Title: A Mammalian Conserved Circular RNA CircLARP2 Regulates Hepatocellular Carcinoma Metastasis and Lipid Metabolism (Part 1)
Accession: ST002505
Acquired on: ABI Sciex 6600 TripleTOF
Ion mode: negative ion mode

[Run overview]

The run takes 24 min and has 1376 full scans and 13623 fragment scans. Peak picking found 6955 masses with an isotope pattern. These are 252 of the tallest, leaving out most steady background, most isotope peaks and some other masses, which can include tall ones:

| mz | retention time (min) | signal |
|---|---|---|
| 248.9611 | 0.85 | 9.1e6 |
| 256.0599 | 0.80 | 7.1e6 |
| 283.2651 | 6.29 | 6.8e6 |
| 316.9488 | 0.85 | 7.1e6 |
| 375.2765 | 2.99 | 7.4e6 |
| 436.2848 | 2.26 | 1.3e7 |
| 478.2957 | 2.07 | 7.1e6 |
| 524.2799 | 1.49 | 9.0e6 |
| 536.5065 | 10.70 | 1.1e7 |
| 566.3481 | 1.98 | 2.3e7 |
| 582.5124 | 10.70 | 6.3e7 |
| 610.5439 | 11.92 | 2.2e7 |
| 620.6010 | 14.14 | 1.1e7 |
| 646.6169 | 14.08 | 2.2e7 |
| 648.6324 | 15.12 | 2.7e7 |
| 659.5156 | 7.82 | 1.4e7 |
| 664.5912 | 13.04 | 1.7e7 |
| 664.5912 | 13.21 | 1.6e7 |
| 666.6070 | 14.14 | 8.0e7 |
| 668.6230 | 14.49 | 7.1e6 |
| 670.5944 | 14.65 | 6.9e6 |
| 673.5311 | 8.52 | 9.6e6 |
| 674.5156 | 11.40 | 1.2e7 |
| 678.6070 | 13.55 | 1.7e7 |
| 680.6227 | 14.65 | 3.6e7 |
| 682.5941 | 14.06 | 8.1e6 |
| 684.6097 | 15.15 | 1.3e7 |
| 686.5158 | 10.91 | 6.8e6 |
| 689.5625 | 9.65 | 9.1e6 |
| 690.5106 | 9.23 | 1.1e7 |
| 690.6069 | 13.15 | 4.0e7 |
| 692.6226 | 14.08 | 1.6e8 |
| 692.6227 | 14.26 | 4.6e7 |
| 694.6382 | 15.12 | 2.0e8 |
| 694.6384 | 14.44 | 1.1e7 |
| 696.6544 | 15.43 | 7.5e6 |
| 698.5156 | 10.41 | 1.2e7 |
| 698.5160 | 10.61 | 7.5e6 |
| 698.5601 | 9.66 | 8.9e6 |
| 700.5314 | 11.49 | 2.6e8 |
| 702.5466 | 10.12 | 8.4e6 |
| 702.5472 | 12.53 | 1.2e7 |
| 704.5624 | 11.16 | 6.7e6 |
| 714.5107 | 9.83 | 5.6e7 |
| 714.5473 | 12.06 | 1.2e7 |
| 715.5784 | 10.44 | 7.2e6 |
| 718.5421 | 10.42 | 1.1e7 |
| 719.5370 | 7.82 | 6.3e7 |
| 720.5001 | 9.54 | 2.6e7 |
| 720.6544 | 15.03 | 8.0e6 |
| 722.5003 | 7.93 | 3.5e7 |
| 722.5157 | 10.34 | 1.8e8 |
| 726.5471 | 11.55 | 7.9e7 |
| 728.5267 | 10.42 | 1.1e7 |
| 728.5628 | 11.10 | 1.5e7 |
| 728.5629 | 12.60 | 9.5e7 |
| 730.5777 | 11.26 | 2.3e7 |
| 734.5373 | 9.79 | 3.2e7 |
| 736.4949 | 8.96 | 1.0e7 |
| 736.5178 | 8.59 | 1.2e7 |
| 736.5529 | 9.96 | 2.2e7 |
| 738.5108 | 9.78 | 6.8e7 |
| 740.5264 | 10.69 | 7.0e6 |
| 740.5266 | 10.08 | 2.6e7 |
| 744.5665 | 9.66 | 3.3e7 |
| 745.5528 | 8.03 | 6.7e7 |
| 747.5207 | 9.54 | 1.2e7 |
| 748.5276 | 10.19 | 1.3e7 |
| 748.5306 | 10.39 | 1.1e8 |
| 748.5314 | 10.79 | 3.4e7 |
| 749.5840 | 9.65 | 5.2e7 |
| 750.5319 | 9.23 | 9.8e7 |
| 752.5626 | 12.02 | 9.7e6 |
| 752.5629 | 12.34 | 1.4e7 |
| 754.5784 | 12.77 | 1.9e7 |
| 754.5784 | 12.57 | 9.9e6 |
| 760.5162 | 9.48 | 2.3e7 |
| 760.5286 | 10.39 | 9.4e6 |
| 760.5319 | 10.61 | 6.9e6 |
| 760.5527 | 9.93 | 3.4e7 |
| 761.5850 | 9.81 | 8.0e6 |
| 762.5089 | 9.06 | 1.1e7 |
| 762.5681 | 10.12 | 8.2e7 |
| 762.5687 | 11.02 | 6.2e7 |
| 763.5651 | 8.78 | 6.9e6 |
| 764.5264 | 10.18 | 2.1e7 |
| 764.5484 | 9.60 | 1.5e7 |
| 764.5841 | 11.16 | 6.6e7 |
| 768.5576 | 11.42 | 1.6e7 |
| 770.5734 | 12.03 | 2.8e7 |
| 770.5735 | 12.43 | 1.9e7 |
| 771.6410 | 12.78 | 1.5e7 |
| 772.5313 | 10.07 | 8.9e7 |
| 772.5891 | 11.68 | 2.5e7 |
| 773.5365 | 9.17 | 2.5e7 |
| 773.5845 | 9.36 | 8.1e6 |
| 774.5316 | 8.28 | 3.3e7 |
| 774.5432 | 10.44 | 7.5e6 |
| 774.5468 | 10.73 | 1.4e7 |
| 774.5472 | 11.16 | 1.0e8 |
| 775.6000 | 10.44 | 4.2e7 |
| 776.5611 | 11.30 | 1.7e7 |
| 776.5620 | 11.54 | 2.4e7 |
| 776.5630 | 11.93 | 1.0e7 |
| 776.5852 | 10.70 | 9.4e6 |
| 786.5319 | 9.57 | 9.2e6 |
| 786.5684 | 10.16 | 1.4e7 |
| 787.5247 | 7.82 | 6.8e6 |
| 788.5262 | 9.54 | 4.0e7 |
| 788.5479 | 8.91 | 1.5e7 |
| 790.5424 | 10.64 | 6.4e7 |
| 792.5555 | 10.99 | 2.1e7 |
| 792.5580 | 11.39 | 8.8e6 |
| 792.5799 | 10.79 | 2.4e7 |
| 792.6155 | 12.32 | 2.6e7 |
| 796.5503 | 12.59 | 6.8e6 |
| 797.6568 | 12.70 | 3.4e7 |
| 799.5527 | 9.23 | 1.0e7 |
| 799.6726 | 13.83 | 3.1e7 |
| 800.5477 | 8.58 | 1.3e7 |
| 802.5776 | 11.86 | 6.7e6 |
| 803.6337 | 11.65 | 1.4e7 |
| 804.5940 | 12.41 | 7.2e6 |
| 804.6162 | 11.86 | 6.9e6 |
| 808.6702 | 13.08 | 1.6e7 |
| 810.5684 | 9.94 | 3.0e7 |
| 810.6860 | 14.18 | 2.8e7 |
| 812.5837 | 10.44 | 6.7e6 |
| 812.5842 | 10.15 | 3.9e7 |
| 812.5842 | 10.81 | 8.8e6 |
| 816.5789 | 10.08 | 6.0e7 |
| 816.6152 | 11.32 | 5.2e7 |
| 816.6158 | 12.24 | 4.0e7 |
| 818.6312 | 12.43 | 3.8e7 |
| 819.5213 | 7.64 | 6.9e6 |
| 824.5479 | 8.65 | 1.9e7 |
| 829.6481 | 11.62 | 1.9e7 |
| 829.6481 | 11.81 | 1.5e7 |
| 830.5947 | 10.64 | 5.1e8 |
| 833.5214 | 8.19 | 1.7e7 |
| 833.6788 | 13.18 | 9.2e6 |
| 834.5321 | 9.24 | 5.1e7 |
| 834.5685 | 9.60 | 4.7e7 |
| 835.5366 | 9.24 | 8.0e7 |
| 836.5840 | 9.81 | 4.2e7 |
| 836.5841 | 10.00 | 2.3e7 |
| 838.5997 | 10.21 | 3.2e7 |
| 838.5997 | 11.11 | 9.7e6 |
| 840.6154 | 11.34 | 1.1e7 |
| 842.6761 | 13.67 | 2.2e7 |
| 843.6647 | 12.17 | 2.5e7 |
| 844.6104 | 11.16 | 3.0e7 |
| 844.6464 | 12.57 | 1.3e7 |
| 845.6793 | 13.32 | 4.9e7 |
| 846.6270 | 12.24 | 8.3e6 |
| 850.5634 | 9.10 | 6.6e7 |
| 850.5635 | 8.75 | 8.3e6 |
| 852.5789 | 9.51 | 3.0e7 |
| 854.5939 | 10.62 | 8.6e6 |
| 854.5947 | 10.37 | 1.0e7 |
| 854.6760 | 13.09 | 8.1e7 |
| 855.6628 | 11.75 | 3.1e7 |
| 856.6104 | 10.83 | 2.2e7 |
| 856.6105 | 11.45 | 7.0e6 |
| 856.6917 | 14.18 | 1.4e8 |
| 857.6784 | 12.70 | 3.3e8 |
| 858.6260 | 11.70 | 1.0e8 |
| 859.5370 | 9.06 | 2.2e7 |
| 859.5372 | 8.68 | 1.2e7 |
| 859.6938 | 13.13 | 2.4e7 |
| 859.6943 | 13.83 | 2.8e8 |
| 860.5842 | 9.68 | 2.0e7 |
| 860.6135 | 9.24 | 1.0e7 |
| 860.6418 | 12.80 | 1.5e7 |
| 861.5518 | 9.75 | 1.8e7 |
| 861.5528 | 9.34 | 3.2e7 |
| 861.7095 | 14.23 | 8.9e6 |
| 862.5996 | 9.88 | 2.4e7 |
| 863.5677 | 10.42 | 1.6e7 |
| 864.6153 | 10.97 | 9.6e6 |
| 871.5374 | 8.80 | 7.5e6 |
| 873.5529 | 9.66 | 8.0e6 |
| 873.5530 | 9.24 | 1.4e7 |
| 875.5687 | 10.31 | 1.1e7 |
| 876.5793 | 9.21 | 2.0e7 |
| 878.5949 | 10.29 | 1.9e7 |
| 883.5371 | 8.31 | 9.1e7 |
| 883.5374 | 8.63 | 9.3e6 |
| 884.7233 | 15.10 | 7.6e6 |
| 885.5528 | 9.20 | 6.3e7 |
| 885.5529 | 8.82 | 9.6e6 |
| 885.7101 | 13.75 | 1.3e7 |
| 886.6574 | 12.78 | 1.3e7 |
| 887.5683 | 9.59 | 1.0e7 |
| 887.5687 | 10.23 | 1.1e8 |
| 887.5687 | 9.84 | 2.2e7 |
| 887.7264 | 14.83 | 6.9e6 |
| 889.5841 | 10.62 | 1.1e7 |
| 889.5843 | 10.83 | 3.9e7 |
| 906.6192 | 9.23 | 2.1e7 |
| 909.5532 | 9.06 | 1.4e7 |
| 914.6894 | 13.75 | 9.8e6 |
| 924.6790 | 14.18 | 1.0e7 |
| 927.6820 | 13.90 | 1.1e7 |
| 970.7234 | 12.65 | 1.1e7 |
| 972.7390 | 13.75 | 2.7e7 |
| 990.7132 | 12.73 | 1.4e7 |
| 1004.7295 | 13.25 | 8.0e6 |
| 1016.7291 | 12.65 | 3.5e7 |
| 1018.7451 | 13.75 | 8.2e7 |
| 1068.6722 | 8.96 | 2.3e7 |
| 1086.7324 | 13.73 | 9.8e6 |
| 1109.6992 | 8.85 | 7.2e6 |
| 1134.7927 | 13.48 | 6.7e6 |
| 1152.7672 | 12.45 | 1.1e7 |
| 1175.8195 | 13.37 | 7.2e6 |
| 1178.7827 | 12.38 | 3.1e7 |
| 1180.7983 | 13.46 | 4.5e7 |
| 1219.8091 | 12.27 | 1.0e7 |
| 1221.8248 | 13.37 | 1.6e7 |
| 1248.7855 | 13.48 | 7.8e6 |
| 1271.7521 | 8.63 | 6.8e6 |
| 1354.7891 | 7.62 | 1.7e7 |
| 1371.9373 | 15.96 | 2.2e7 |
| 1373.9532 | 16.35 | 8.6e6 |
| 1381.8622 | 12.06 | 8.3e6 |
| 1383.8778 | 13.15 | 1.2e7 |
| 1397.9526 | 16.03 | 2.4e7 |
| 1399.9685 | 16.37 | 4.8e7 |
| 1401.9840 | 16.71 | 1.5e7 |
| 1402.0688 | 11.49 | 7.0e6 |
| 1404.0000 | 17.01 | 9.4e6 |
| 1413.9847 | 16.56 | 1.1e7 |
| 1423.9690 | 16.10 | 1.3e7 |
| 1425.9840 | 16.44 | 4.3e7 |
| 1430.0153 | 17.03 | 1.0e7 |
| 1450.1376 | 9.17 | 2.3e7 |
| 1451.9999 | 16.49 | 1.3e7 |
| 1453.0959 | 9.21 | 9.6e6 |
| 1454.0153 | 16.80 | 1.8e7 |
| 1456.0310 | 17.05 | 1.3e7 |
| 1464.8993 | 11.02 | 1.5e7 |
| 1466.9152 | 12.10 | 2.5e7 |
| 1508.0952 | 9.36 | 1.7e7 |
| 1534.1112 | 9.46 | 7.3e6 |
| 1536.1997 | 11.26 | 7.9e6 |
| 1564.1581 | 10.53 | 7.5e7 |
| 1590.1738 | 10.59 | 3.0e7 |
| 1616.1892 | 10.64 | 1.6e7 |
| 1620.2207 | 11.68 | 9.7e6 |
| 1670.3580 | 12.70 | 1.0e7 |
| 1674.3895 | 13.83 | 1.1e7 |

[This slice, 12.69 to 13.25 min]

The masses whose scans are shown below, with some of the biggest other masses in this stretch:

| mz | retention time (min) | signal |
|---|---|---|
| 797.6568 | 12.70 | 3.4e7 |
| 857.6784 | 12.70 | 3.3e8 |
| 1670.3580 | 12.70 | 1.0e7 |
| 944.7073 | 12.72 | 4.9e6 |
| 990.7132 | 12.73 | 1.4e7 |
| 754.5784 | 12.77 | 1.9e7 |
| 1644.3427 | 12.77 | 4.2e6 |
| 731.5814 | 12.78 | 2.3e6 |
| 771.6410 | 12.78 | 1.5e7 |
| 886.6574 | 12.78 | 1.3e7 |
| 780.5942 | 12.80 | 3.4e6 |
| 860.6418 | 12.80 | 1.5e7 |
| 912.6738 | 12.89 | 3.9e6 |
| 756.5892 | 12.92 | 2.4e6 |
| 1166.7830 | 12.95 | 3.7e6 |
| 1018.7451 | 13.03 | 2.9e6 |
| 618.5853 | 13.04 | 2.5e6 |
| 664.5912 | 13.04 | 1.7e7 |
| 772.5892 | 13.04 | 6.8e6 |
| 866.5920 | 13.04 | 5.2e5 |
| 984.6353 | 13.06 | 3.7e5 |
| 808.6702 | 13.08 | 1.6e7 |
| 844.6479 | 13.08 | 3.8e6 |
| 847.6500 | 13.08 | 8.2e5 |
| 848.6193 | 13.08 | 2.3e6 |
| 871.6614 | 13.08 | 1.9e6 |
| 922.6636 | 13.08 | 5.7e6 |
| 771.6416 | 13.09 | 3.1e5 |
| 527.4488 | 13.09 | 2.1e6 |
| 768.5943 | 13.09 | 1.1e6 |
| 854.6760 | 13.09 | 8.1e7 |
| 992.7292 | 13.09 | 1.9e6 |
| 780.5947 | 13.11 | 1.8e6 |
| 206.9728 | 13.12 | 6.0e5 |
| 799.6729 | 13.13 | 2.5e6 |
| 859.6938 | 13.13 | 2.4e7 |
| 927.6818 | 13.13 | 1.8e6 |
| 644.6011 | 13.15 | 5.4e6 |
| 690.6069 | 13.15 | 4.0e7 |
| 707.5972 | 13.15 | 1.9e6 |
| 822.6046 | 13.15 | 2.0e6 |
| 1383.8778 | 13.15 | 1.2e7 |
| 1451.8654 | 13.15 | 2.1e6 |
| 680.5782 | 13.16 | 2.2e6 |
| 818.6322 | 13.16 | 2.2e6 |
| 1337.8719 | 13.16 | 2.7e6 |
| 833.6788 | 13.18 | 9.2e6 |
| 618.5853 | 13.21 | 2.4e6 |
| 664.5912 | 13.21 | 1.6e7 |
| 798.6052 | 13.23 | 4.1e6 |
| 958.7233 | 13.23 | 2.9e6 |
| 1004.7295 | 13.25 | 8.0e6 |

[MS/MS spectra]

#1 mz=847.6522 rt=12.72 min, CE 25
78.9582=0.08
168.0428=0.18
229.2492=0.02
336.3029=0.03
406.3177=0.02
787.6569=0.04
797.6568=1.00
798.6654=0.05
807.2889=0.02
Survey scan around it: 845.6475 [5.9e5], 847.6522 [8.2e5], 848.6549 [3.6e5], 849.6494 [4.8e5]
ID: Tentative composition C47H93ClN2O6P-.

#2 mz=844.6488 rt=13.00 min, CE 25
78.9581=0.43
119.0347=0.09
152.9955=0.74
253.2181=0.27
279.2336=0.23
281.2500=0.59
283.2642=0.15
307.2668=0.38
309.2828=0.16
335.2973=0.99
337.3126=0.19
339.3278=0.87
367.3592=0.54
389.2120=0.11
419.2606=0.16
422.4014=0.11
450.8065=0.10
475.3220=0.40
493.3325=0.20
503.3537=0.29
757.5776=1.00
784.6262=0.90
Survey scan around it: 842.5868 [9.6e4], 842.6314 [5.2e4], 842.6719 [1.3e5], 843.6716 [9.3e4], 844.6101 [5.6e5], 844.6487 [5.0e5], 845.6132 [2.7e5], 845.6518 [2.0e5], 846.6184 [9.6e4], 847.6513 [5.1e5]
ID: C47H91NO9P-; most likely C46H90NO7P as [M+HCOO]-. No structure assigned. Estimated probability 0.87. Likely class: Glycerophospholipids. A better scan would help confirm this. The spectrum may be mixed.
Fragment ions: 784.6262: C45H87NO7P- (loss of C2H4O2) | 757.5776: C43H82O8P- (loss of C4H9NO) | 503.3537: C27H52O6P- | 493.3325: C25H50O7P- | 475.3220: C25H48O6P- | 422.4014: C27H52NO2- | 419.2606: C28H35O3- | 389.2120: C19H34O6P- | 367.3592: C24H47O2- | 339.3278: C22H43O2- | 337.3126: C22H41O2- | 335.2973: C22H39O2- | 283.2642: C18H35O2- | 281.2500: C18H33O2- | 279.2336: C18H31O2- | 253.2181: C16H29O2- | 152.9955: C3H6O5P- | 119.0347: C4H7O4-

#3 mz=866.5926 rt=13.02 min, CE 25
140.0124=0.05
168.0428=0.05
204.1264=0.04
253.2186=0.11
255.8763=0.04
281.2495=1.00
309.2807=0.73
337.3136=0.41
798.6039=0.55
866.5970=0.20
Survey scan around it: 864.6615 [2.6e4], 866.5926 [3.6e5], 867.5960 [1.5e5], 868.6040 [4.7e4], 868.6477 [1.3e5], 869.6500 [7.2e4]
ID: A weak lead: PE 40:2, C45H86NO8P, [M-H+HCOONa]-. This ion alone may not settle the call. Estimated probability 0.59.
Fragment ions: 866.5970: precursor | 309.2807: C20H37O2- | 281.2495: C18H33O2- | 253.2186: C16H29O2-

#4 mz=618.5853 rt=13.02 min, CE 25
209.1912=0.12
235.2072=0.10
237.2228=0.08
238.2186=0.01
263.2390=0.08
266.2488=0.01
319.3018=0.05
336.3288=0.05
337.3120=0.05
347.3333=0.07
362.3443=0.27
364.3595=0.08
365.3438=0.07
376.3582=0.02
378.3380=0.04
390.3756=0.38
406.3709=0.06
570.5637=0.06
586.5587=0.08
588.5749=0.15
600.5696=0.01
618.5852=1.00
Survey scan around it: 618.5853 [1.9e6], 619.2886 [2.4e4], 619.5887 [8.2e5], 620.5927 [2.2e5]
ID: The ion is C40H76NO3-. Estimated probability 1.00. Likely class: Sphingolipids.
Fragment ions: 618.5852: precursor | 588.5749: C39H74NO2- (loss of CH2O) | 586.5587: C39H72NO2- (loss of CH4O) | 570.5637: C39H72NO- (loss of CH4O2) | 406.3709: C26H48NO2- | 390.3756: C26H48NO- | 378.3380: C24H44NO2- | 365.3438: C24H45O2- | 364.3595: C24H46NO- | 362.3443: C24H44NO- | 347.3333: C24H43O- | 337.3120: C22H41O2- | 336.3288: C22H42NO- | 319.3018: C22H39O- | 263.2390: C18H31O- | 237.2228: C16H29O- | 235.2072: C16H27O- | 209.1912: C14H25O-

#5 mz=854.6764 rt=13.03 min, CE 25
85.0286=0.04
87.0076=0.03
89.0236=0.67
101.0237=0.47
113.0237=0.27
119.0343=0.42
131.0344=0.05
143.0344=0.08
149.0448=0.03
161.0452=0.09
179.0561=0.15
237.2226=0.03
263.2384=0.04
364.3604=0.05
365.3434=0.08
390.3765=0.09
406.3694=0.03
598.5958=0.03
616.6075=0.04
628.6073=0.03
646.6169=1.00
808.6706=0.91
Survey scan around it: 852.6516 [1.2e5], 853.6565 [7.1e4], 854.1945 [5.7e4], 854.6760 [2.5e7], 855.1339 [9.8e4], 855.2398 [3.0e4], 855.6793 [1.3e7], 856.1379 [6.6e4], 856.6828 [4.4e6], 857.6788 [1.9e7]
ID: The ion is C49H92NO10-. Estimated probability 0.99.
Fragment ions: 808.6706: C48H90NO8- (loss of CH2O2) | 646.6169: C42H80NO3- | 390.3765: C26H48NO- | 365.3434: C24H45O2- | 364.3604: C24H46NO- | 179.0561: C6H11O6- | 161.0452: C6H9O5- | 131.0344: C5H7O4-

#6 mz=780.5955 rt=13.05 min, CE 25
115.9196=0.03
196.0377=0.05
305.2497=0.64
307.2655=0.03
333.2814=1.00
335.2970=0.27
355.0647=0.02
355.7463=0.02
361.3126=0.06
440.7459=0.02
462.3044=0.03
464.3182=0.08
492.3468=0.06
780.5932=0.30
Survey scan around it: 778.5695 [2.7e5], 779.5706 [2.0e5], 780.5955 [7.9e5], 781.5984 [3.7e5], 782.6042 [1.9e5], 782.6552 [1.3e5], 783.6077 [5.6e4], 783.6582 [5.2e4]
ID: The ion is C45H83NO7P-. Estimated probability 0.97. Likely class: Glycerophospholipids.
Fragment ions: 780.5932: precursor | 492.3468: C25H51NO6P- | 361.3126: C24H41O2- | 335.2970: C22H39O2- | 333.2814: C22H37O2- | 305.2497: C20H33O2- | 196.0377: C5H11NO5P-

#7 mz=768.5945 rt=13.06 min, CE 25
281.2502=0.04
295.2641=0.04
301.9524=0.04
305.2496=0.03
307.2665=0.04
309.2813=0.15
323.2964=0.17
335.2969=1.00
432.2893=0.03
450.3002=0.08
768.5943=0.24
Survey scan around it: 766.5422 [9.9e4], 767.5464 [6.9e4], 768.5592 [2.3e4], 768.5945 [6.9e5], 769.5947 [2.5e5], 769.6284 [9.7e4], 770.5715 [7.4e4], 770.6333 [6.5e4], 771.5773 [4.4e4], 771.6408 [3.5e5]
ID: C44H83NO7P-; most likely C44H84NO7P as [M-H]-. No structure assigned. Estimated probability 0.98. Likely class: Glycerophospholipids.
Fragment ions: 768.5943: precursor | 450.3002: C22H45NO6P- | 335.2969: C22H39O2- | 323.2964: C21H39O2- | 309.2813: C20H37O2- | 281.2502: C18H33O2-

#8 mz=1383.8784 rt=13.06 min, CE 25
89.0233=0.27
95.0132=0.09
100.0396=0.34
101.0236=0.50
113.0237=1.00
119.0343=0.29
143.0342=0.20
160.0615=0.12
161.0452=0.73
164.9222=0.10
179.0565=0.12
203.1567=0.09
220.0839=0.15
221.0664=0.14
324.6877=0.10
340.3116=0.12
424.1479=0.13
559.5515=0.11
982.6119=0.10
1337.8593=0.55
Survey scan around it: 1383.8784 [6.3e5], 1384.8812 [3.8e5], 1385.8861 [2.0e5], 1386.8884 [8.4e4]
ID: The ion is C69H127N2O25-.

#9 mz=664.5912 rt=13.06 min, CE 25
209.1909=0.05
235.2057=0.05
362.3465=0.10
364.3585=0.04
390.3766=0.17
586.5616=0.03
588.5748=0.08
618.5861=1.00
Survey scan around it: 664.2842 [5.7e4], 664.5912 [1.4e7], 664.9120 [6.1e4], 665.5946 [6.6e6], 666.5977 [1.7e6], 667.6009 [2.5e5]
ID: The ion is C41H78NO5-. Estimated probability 1.00. Likely class: Sphingolipids.
Fragment ions: 618.5861: C40H76NO3- (loss of CH2O2) | 588.5748: C39H74NO2- (loss of C2H4O3) | 209.1909: C14H25O-

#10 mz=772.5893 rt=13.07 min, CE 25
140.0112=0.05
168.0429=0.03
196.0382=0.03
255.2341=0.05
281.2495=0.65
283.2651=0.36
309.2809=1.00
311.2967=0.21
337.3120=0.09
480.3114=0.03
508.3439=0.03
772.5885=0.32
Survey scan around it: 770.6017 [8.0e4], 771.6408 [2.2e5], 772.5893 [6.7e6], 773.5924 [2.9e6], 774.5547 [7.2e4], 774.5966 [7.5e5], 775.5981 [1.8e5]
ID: [M-H]- of PE 38:1, C43H84NO8P (rule-based lipid annotation).
Fragment ions: 772.5885: precursor | 337.3120: C22H41O2- | 311.2967: C20H39O2- | 309.2809: C20H37O2- | 283.2651: C18H35O2- | 281.2495: C18H33O2- | 255.2341: C16H31O2-

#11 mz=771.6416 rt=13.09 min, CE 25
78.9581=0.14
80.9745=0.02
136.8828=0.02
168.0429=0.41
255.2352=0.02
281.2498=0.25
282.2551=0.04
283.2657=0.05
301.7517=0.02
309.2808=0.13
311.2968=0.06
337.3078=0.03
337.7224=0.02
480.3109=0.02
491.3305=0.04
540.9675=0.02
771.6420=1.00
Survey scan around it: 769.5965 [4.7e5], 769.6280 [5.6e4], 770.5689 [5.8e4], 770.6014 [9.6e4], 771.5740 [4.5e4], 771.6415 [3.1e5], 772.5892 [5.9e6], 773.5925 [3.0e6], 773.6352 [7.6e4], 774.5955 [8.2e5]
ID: Likely the lipid SM 39:1;O2 (C44H89N2O6P, [M-H]-). A better scan would help confirm this. Estimated probability 0.78.
Fragment ions: 771.6420: precursor | 311.2968: C20H39O2- | 309.2808: C20H37O2- | 283.2657: C18H35O2- | 281.2498: C18H33O2- | 168.0429: C4H11NO4P- | 80.9745: H2O3P-

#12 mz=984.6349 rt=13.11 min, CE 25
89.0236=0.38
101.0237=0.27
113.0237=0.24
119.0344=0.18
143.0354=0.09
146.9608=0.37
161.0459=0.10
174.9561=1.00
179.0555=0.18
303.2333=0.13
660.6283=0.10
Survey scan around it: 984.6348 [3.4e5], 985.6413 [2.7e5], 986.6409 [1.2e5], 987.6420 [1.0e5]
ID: No confident match or formula.

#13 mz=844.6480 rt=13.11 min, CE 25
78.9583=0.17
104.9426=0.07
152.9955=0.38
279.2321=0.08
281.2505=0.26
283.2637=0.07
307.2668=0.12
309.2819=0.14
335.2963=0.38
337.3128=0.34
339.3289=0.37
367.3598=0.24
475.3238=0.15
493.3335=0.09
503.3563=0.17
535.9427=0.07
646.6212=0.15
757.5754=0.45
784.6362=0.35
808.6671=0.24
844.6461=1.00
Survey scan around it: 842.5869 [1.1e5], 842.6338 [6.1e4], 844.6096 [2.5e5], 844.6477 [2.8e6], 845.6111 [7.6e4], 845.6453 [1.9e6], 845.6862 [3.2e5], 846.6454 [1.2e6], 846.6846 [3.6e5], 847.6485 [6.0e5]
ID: Comes out with scan 5, and the two masses fit one molecule, C48H91NO8, as [M+HCOO]- there and [M+Cl]- here. Going by this scan only: C47H91NO9P-; most likely C46H90NO7P as [M+HCOO]-. No structure assigned. Estimated probability 0.87. Likely class: Glycerophospholipids. A better scan would help confirm this.
Fragment ions: 844.6461: precursor | 757.5754: C43H82O8P- (loss of C4H9NO) | 367.3598: C24H47O2- | 337.3128: C22H41O2- | 335.2963: C22H39O2- | 281.2505: C18H33O2- | 152.9955: C3H6O5P- | 78.9583: O3P-

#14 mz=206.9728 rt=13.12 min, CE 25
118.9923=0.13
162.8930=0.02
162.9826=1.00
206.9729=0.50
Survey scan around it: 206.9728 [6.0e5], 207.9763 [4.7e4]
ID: Likely inorganic or metal-containing ion. Estimated probability 0.80.

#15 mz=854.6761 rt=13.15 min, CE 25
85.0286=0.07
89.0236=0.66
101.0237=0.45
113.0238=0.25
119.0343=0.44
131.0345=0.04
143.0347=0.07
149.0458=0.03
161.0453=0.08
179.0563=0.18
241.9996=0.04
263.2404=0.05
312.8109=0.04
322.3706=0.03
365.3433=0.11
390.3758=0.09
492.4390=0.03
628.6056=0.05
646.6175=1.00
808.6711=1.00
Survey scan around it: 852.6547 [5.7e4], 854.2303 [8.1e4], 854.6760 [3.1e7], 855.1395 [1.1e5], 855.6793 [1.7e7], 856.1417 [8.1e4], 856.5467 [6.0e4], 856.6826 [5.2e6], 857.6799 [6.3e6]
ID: The ion is C49H92NO10-. Estimated probability 1.00.
Fragment ions: 808.6711: C48H90NO8- (loss of CH2O2) | 646.6175: C42H80NO3- | 628.6056: C42H78NO2- | 390.3758: C26H48NO- | 365.3433: C24H45O2- | 179.0563: C6H11O6- | 161.0453: C6H9O5- | 143.0347: C6H7O4- | 131.0345: C5H7O4-

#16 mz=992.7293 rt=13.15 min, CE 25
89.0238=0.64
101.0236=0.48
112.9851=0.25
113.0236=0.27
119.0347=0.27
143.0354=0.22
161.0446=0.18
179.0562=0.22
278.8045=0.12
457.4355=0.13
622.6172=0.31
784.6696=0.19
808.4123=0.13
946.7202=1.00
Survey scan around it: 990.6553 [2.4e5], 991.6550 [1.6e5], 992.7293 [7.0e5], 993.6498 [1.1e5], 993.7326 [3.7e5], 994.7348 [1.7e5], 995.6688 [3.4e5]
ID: The ion is C53H102NO15-. Estimated probability 0.98. Likely class: Sphingolipids.
Fragment ions: 946.7202: C52H100NO13- (loss of CH2O2) | 784.6696: C46H90NO8- | 622.6172: C40H80NO3- | 179.0562: C6H11O6- | 143.0354: C6H7O4- | 119.0347: C4H7O4- | 89.0238: C3H5O3-

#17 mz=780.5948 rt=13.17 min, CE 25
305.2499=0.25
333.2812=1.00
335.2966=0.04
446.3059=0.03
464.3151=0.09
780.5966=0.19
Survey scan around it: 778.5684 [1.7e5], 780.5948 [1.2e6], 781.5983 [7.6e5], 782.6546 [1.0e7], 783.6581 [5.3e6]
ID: C45H83NO7P-; most likely C45H84NO7P as [M-H]-. No structure assigned. Estimated probability 0.97. Likely class: Glycerophospholipids.
Fragment ions: 780.5966: precursor | 464.3151: C23H47NO6P- | 335.2966: C22H39O2- | 333.2812: C22H37O2- | 305.2499: C20H33O2-

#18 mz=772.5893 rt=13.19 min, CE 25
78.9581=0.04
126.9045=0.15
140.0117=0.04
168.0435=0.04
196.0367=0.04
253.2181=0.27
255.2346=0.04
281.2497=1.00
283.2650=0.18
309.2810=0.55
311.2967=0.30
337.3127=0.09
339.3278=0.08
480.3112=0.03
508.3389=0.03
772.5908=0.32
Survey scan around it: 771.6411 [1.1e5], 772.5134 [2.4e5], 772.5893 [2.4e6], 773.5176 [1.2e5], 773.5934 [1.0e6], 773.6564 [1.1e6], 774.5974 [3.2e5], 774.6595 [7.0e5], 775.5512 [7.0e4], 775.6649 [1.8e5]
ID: Lipid: PE 38:1 (C43H84NO8P, [M-H]-).
Fragment ions: 772.5908: precursor | 339.3278: C22H43O2- | 337.3127: C22H41O2- | 311.2967: C20H39O2- | 309.2810: C20H37O2- | 283.2650: C18H35O2- | 281.2497: C18H33O2- | 253.2181: C16H29O2- | 140.0117: C2H7NO4P-

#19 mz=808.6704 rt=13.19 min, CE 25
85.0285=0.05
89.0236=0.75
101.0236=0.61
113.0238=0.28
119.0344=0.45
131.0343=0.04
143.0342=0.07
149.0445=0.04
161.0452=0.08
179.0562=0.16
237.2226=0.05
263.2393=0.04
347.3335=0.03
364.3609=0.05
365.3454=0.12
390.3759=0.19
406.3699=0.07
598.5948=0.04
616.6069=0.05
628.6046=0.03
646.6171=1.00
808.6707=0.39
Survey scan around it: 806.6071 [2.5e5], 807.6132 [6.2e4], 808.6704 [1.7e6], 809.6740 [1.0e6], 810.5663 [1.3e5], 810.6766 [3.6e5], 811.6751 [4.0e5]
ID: Elutes with scan 5, and together they fit one molecule, C48H91NO8, as [M+HCOO]- there and [M-H]- here. Lipid HexCer 42:2;O2 (C48H91NO8, [M-H]-); chains and positions are not fixed. Estimated probability 0.92.
Fragment ions: 808.6707: precursor | 646.6171: C42H80NO3- (loss of C6H10O5) | 616.6069: C41H78NO2- (loss of C7H12O6) | 598.5948: C41H76NO- | 406.3699: C26H48NO2- | 390.3759: C26H48NO- | 263.2393: C18H31O- | 237.2226: C16H29O- | 179.0562: C6H11O6- | 161.0452: C6H9O5- | 119.0344: C4H7O4-

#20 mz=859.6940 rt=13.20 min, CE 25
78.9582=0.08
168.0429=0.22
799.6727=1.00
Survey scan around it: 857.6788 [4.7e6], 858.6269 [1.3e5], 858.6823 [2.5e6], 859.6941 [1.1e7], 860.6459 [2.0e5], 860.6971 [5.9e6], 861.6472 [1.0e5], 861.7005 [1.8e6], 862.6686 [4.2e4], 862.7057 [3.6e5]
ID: C48H96N2O8P-; most likely C47H95N2O6P as [M+HCOO]-. No structure assigned. Estimated probability 0.90.
Fragment ions: 799.6727: C46H92N2O6P- (loss of C2H4O2) | 168.0429: C4H11NO4P-

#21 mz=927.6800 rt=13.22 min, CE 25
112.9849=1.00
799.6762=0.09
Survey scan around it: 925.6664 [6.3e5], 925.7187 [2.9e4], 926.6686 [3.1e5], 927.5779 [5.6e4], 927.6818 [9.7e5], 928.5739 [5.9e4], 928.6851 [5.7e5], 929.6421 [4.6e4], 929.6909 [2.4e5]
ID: Appears at about the same time as scan 20, and the two masses fit one molecule, C47H95N2O6P, as [M+HCOO]- there and [M+HCOO+HCOONa]- here. The ion is then C49H97N2NaO10P-.

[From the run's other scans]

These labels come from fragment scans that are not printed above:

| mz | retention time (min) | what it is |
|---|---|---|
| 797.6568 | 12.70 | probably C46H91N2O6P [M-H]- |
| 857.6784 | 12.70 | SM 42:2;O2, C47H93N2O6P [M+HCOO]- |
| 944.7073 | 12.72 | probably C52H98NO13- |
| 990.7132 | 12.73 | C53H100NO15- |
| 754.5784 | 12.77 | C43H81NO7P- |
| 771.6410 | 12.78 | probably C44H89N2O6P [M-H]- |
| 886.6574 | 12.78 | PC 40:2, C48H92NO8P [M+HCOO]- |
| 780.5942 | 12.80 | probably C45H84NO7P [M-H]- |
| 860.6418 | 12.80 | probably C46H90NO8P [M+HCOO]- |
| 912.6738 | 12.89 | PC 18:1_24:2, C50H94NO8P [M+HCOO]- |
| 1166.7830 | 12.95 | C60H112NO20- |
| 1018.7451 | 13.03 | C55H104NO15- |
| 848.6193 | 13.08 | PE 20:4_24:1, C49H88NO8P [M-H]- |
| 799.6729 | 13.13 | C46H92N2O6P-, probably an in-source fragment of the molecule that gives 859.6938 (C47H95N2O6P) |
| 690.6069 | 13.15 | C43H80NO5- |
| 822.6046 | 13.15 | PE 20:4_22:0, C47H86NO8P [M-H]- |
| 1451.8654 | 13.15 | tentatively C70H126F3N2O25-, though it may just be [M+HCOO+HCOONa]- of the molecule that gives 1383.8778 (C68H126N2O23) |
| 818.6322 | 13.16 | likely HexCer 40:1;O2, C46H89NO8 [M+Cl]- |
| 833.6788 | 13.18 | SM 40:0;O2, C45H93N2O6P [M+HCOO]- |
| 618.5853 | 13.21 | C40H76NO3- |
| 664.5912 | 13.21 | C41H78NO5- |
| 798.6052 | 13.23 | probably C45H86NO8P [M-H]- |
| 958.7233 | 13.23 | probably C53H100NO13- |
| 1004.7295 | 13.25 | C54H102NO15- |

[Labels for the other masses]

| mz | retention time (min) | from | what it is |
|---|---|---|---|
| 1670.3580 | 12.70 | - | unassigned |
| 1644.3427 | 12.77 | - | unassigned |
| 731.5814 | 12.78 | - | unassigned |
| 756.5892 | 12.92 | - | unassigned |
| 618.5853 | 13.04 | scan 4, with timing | C40H76NO3-, probably an in-source fragment of the molecule that gives 664.5912 (C41H78NO5-) |
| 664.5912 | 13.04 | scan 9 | C41H78NO5- |
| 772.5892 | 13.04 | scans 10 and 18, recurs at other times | PE 38:1, C43H84NO8P [M-H]- (perhaps background, or a peak's tail) |
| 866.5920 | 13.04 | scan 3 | tentatively PE 40:2, C45H86NO8P [M-H+HCOONa]- |
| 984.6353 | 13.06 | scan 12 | unassigned |
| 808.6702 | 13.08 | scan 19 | HexCer 42:2;O2, C48H91NO8 [M-H]- |
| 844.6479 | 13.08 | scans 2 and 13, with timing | probably C46H90NO7P [M+HCOO]- (the spectrum may be mixed), though it may just be [M+Cl]- of the molecule that gives 808.6702 (HexCer 42:2;O2) |
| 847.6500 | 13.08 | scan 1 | tentatively C47H93ClN2O6P- |
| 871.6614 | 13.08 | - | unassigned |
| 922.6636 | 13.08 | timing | probably [M+CF3COO]- of the molecule that gives 808.6702 (HexCer 42:2;O2) |
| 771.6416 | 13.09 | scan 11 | likely SM 39:1;O2, C44H89N2O6P [M-H]- |
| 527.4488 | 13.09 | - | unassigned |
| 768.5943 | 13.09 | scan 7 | probably C44H84NO7P [M-H]- |
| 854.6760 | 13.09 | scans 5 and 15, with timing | probably [M+HCOO]- of the molecule that gives 808.6702 (HexCer 42:2;O2) |
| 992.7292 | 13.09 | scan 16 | C53H102NO15- |
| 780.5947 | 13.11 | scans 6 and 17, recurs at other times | probably C45H84NO7P [M-H]- (perhaps background, or a peak's tail) |
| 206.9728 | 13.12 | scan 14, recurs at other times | probably an inorganic or metal-containing ion (perhaps background, or a peak's tail) |
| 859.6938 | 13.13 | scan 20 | probably C47H95N2O6P [M+HCOO]- |
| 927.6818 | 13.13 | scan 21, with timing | probably [M+HCOO+HCOONa]- of the molecule that gives 859.6938 (C47H95N2O6P) |
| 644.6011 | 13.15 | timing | probably [M-H]- of the molecule that gives 690.6069 (C42H79NO3) |
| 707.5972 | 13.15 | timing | probably [M+NO3]- of the molecule that gives 690.6069 (C42H79NO3) |
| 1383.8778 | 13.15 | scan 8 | probably C69H127N2O25-, which with 1337.8719 fits [M+HCOO]- of C68H126N2O23 |
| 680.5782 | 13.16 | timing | probably [M+Cl]- of the molecule that gives 690.6069 (C42H79NO3) |
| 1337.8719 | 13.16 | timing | probably [M-H]- of the molecule that gives 1383.8778 (C68H126N2O23) |

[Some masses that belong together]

- At 13.08 min, 3 masses probably come from one molecule, HexCer 42:2;O2 (C48H91NO8): 808.6702 [M-H]-, 854.6760 [M+HCOO]- and 922.6636 [M+CF3COO]-.
- At 13.13 min, 3 masses probably come from one molecule, C47H95N2O6P: 859.6938 [M+HCOO]-, 927.6818 [M+HCOO+HCOONa]- and 799.6729 fragment.
- At 13.15 min, 2 masses probably come from one molecule, C68H126N2O23: 1383.8778 [M+HCOO]- and 1337.8719 [M-H]-.
- At 13.15 min, 4 masses probably come from one molecule, C42H79NO3: 690.6069 [M+HCOO]-, 644.6011 [M-H]-, 680.5782 [M+Cl]- and 707.5972 [M+NO3]-.